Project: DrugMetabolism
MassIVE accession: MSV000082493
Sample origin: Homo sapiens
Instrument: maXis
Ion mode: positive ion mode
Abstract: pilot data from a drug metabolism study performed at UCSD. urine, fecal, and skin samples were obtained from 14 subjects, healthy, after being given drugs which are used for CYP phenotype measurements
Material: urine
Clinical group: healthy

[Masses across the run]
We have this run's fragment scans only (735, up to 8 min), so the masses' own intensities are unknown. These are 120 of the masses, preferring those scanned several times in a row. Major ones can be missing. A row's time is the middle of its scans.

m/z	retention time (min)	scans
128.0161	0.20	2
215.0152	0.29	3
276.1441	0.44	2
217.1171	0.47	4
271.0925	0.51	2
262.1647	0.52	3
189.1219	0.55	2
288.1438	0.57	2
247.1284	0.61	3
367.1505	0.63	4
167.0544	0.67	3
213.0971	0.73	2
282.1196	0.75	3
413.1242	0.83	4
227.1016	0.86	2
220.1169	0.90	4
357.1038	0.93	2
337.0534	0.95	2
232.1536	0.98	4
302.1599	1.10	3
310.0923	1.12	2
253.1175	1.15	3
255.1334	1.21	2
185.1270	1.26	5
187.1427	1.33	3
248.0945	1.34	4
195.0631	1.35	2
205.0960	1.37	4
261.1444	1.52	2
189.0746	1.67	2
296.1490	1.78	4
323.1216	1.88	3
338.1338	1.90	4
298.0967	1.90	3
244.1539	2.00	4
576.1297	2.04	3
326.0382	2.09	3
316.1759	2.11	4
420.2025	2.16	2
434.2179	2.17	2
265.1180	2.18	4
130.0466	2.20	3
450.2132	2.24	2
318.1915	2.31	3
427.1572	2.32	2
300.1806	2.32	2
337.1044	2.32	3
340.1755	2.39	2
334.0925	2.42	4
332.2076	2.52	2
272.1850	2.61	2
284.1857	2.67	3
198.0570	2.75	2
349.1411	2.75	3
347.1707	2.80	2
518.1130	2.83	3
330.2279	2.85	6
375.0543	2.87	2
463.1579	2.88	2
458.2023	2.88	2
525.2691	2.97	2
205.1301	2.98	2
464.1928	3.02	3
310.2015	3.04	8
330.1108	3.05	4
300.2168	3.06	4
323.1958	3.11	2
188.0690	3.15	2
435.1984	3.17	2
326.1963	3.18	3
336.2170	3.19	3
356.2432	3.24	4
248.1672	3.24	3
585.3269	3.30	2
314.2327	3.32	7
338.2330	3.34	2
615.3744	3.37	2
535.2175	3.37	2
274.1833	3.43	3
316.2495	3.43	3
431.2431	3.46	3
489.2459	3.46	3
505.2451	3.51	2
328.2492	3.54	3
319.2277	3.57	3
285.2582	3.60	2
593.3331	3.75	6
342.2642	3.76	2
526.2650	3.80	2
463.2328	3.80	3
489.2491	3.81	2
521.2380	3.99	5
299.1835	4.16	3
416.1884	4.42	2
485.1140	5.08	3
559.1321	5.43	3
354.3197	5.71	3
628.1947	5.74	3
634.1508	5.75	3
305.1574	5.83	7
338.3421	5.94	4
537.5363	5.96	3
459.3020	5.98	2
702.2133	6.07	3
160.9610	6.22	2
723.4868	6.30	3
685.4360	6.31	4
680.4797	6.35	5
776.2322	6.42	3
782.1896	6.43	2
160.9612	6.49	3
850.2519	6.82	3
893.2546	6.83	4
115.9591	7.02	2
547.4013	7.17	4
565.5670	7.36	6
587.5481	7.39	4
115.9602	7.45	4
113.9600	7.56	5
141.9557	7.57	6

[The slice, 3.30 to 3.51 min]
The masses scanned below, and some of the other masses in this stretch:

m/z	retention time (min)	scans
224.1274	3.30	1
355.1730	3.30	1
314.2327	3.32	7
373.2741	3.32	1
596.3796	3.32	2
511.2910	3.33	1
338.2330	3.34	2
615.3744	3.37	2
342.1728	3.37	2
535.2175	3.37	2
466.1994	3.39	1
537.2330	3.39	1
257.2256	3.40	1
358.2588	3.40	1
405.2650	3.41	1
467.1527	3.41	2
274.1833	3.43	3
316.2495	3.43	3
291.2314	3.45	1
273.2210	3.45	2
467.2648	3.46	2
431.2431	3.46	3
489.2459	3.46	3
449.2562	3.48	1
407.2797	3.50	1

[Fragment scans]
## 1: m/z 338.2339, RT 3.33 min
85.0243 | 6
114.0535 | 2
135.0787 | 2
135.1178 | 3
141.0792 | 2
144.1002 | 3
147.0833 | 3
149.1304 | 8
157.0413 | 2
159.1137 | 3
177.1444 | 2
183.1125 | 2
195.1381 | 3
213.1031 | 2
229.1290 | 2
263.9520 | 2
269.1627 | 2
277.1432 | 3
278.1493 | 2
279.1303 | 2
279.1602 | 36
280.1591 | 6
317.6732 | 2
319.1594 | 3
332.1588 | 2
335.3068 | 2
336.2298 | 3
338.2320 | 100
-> Tentative composition C19H32NO4+. This scan alone may not settle the call. Estimated probability 0.78.
Fragment ions:
338.2320 precursor
279.1602 C16H23O4+ (C3H9N lost)
195.1381 C12H19O2+
149.1304 C11H17+
144.1002 C7H14NO2+
135.1178 C10H15+
135.0787 C9H11O+
114.0535 C5H8NO2+

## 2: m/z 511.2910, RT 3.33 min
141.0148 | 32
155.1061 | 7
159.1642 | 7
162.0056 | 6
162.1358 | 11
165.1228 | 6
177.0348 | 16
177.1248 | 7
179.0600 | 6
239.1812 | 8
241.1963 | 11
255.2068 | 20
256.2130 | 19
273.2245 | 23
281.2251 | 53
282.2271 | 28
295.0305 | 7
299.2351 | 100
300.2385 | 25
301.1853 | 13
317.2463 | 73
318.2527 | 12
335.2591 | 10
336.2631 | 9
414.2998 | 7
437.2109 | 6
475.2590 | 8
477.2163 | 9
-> Tentative composition C27H43O9+. Estimated probability 0.61.
Fragment ions:
437.2109 C23H33O8+ (C4H10O lost)
335.2591 C21H35O3+
317.2463 C21H33O2+
299.2351 C21H31O+
281.2251 C21H29+
241.1963 C18H25+
177.1248 C12H17O+
155.1061 C9H15O2+

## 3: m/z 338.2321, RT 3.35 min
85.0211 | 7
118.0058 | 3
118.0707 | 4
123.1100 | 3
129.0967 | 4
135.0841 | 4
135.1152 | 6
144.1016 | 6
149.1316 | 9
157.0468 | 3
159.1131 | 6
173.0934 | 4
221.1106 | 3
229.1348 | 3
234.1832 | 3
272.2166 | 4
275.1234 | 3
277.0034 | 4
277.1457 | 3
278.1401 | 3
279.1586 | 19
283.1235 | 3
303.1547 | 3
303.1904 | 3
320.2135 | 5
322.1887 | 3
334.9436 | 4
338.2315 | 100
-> Tentative composition C19H32NO4+.

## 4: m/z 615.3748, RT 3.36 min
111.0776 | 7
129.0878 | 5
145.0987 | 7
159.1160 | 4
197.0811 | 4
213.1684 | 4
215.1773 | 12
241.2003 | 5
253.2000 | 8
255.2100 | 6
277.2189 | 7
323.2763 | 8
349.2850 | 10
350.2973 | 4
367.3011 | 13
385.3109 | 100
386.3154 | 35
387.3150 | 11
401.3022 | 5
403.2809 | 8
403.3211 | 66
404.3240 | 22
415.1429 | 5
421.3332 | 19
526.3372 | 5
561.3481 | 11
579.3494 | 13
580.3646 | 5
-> Ion C32H55O11+, likely [M+H]+ of C32H54O11; structure open. Estimated probability 0.95. Class: Steroids and steroid derivatives.
Fragment ions:
579.3494 C32H51O9+ (2 H2O lost)
421.3332 C26H45O4+
403.3211 C26H43O3+
403.2809 C25H39O4+
401.3022 C26H41O3+
385.3109 C26H41O2+
255.2100 C19H27+
215.1773 C16H23+
197.0811 C10H13O4+
159.1160 C12H15+

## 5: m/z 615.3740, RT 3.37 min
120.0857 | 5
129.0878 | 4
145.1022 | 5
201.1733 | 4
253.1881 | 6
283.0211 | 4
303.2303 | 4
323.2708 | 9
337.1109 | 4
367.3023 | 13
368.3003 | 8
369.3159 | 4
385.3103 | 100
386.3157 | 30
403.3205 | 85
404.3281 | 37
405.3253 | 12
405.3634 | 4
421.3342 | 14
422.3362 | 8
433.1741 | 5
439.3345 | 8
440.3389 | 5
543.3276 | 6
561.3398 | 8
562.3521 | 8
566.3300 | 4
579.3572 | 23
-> Ion C32H55O11+, likely [M+H]+ of C32H54O11; structure open. Estimated probability 0.94.
Fragment ions:
561.3398 C32H49O8+ (3 H2O lost)
543.3276 C32H47O7+
403.3205 C26H43O3+
385.3103 C26H41O2+
323.2708 C24H35+
303.2303 C20H31O2+
145.1022 C11H13+

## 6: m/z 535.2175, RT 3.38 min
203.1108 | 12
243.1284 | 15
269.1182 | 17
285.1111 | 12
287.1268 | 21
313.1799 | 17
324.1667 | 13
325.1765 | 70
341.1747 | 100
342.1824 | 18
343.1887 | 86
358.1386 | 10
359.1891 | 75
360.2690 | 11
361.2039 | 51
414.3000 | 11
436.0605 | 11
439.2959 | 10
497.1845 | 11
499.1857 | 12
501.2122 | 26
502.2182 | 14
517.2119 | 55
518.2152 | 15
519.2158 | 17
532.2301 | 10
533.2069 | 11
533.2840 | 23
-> Tentative composition C27H35O11+.

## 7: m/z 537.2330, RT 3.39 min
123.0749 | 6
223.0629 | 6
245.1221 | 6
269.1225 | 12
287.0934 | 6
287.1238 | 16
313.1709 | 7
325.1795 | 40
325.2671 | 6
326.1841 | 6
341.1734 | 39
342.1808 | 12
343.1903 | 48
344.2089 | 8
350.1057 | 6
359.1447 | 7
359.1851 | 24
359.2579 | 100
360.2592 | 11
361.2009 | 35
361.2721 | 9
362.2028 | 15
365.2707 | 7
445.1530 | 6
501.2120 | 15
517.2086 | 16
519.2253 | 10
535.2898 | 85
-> Tentative composition C27H37O11+. Estimated probability 0.57.
Ranked candidates for C27H36O11 [M+H]+:
Aldosterone 18-glucuronide, CC12CCC(=O)C=C1CCC1C2C2CC3(C(OC4OC(C(=O)O)C(O)C(O)C4O)O2)C(C(=O)CO)CCC13 (0.17)
something else (0.83)
Fragment ions:
519.2253 C27H35O10+ (H2O lost)
501.2120 C27H33O9+ (2 H2O lost)
361.2009 C21H29O5+
359.2579 C23H35O3+
359.1851 C21H27O5+
359.1447 C20H23O6+
343.1903 C21H27O4+
341.1734 C21H25O4+
325.1795 C21H25O3+
287.1238 C17H19O4+
287.0934 C9H19O10+
269.1225 C10H21O8+

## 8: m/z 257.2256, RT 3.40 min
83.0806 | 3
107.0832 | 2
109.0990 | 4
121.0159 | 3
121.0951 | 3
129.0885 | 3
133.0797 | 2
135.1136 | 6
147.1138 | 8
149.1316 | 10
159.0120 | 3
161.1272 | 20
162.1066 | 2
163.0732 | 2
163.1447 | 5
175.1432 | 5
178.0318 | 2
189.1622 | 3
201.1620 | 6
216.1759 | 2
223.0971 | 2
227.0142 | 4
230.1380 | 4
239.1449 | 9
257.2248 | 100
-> Tentative composition C19H29+. This scan alone may not settle the call.

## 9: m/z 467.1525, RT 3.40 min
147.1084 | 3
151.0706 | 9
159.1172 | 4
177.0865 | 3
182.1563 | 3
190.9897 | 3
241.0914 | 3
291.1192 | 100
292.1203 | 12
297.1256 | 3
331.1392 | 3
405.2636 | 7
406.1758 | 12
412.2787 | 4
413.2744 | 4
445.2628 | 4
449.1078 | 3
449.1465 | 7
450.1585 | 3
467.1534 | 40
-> Ion C20H28NaO11+, likely [M+Na]+ of C20H28O11; structure open. This scan alone may not settle the call. Estimated probability 0.80.
Ranked candidates for C20H28O11 [M+Na]+:
CC12CCC(C(=O)OC3OC(C(=O)O)C(O)C(O)C3O)C(CCC(=O)O)C1CCC2=O (0.13)
something else (0.87)
Fragment ions:
467.1534 precursor
291.1192 C14H20NaO5+
151.0706 C7H12NaO2+

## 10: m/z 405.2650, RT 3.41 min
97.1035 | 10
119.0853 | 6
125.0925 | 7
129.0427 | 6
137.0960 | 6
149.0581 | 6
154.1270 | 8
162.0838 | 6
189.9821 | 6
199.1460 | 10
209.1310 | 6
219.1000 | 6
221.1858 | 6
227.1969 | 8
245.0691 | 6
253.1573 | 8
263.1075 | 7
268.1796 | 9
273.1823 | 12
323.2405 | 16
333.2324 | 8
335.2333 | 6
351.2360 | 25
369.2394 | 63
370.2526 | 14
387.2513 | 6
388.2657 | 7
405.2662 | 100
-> Tentative composition C24H37O5+.

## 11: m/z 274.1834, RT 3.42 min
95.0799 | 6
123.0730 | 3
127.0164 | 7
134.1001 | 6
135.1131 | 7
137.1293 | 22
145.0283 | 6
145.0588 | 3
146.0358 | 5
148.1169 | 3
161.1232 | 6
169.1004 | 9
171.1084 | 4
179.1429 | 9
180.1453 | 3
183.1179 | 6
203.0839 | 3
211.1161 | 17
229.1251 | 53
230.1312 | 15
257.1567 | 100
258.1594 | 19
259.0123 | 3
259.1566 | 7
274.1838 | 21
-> Tentative composition C14H28NO2S+. Estimated probability 0.61.
Fragment ions:
274.1838 precursor
257.1567 C14H25O2S+ (NH3 lost)
229.1251 C12H21O2S+ (C2H7N lost)
211.1161 C12H19OS+
183.1179 C11H19S+ (C3H9NO2 lost)
179.1429 C12H19O+
134.1001 C6H16NS+

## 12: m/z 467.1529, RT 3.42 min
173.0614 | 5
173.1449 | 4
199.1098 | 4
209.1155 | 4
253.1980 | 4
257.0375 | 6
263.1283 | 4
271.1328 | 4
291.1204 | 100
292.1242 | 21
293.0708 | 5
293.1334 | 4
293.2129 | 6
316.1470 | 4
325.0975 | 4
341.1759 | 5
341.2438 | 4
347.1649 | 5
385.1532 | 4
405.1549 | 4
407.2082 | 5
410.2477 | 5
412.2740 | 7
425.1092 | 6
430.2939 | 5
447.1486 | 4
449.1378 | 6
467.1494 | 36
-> Ion C20H28NaO11+, likely [M+Na]+ of C20H28O11; structure open. This scan alone may not settle the call. Estimated probability 0.80.
Ranked candidates for C20H28O11 [M+Na]+:
CC12CCC(C(=O)OC3OC(C(=O)O)C(O)C(O)C3O)C(CCC(=O)O)C1CCC2=O (0.13)
something else (0.87)
Fragment ions:
467.1494 precursor
449.1378 C20H26NaO10+ (H2O lost)

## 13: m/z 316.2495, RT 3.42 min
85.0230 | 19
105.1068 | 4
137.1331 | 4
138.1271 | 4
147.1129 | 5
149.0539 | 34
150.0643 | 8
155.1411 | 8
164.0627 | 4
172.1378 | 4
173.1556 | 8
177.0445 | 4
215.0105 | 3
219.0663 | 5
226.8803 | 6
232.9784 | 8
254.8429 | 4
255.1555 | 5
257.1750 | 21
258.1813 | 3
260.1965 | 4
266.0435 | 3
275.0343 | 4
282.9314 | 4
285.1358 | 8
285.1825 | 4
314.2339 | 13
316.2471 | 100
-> The ion is C17H34NO4+. This scan alone may not settle the call.

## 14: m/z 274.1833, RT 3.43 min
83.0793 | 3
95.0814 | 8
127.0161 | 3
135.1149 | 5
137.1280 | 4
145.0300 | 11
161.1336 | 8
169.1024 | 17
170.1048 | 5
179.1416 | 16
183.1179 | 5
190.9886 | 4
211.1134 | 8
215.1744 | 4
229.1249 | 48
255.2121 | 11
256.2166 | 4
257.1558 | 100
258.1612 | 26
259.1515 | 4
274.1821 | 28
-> Tentative composition C14H28NO2S+. Estimated probability 0.61.
Fragment ions:
274.1821 precursor
257.1558 C14H25O2S+ (NH3 lost)
229.1249 C12H21O2S+ (C2H7N lost)
211.1134 C12H19OS+
183.1179 C11H19S+ (C3H9NO2 lost)
179.1416 C12H19O+
169.1024 C10H17S+
161.1336 C9H21S+
145.0300 C6H9O2S+
135.1149 C10H15+

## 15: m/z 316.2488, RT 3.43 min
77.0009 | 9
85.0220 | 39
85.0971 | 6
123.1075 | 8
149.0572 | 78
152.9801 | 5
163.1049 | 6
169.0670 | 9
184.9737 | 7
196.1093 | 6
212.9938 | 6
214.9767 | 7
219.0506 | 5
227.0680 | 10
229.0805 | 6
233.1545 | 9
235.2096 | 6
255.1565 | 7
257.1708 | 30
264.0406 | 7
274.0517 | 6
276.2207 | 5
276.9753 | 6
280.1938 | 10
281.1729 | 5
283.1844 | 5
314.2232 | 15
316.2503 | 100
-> The ion is C17H34NO4+. This scan alone may not settle the call.

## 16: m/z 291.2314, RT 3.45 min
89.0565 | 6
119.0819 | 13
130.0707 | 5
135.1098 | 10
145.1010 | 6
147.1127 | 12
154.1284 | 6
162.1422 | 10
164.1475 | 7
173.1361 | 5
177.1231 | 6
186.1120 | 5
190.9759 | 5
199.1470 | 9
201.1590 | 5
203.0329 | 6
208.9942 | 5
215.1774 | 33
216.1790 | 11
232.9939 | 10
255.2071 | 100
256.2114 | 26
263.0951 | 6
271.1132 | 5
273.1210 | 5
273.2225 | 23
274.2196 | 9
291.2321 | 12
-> The ion is C19H31O2+. Estimated probability 0.99.
Fragment ions:
291.2321 precursor
273.2225 C19H29O+ (H2O lost)
255.2071 C19H27+ (2 H2O lost)
215.1774 C16H23+ (C3H8O2 lost)
145.1010 C11H13+

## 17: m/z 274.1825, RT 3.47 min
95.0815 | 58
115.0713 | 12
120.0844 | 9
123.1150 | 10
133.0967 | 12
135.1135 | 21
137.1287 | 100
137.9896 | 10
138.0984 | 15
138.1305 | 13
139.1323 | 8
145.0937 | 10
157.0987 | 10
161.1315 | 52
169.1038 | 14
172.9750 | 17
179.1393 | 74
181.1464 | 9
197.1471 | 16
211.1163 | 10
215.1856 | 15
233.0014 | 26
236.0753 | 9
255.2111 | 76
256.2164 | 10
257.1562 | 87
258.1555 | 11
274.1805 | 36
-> Losses from the precursor: NH3 to 257.1562.

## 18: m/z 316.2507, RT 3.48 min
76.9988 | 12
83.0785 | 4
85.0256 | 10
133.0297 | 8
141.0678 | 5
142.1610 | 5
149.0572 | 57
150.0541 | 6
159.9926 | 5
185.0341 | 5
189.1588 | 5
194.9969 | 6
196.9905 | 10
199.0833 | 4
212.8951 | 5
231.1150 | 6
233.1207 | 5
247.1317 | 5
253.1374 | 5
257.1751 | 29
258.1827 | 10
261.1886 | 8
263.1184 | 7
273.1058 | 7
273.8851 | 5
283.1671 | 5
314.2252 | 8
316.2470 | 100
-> The ion is C17H34NO4+. This scan alone may not settle the call.

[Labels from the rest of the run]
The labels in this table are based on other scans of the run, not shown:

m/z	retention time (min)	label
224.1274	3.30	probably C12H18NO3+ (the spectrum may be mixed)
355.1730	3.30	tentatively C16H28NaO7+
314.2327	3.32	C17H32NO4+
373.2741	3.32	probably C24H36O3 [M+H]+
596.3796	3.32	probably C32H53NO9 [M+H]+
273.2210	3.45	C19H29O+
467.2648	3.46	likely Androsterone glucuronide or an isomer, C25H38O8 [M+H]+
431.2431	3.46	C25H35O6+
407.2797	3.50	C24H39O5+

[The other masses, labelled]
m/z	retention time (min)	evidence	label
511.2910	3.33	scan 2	tentatively C27H43O9+
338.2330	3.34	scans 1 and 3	tentatively C19H32NO4+
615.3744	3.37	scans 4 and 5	probably C32H54O11 [M+H]+
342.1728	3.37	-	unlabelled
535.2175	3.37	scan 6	tentatively C27H35O11+
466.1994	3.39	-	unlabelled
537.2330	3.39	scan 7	tentatively C27H37O11+
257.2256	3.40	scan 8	tentatively C19H29+
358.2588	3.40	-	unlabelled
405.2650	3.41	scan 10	tentatively C24H37O5+
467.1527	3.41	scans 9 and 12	probably C20H28O11 [M+Na]+
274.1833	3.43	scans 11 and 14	tentatively C14H28NO2S+
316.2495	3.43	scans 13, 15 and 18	probably C17H34NO4+
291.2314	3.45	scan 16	C19H31O2+
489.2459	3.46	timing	probably [M+Na]+ of the molecule that gives 467.2648 (likely Androsterone glucuronide or an isomer)
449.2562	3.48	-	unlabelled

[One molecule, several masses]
- At 3.46 min, 2 masses probably come from one molecule, likely Androsterone glucuronide or an isomer (C25H38O8): 467.2648 [M+H]+ and 489.2459 [M+Na]+.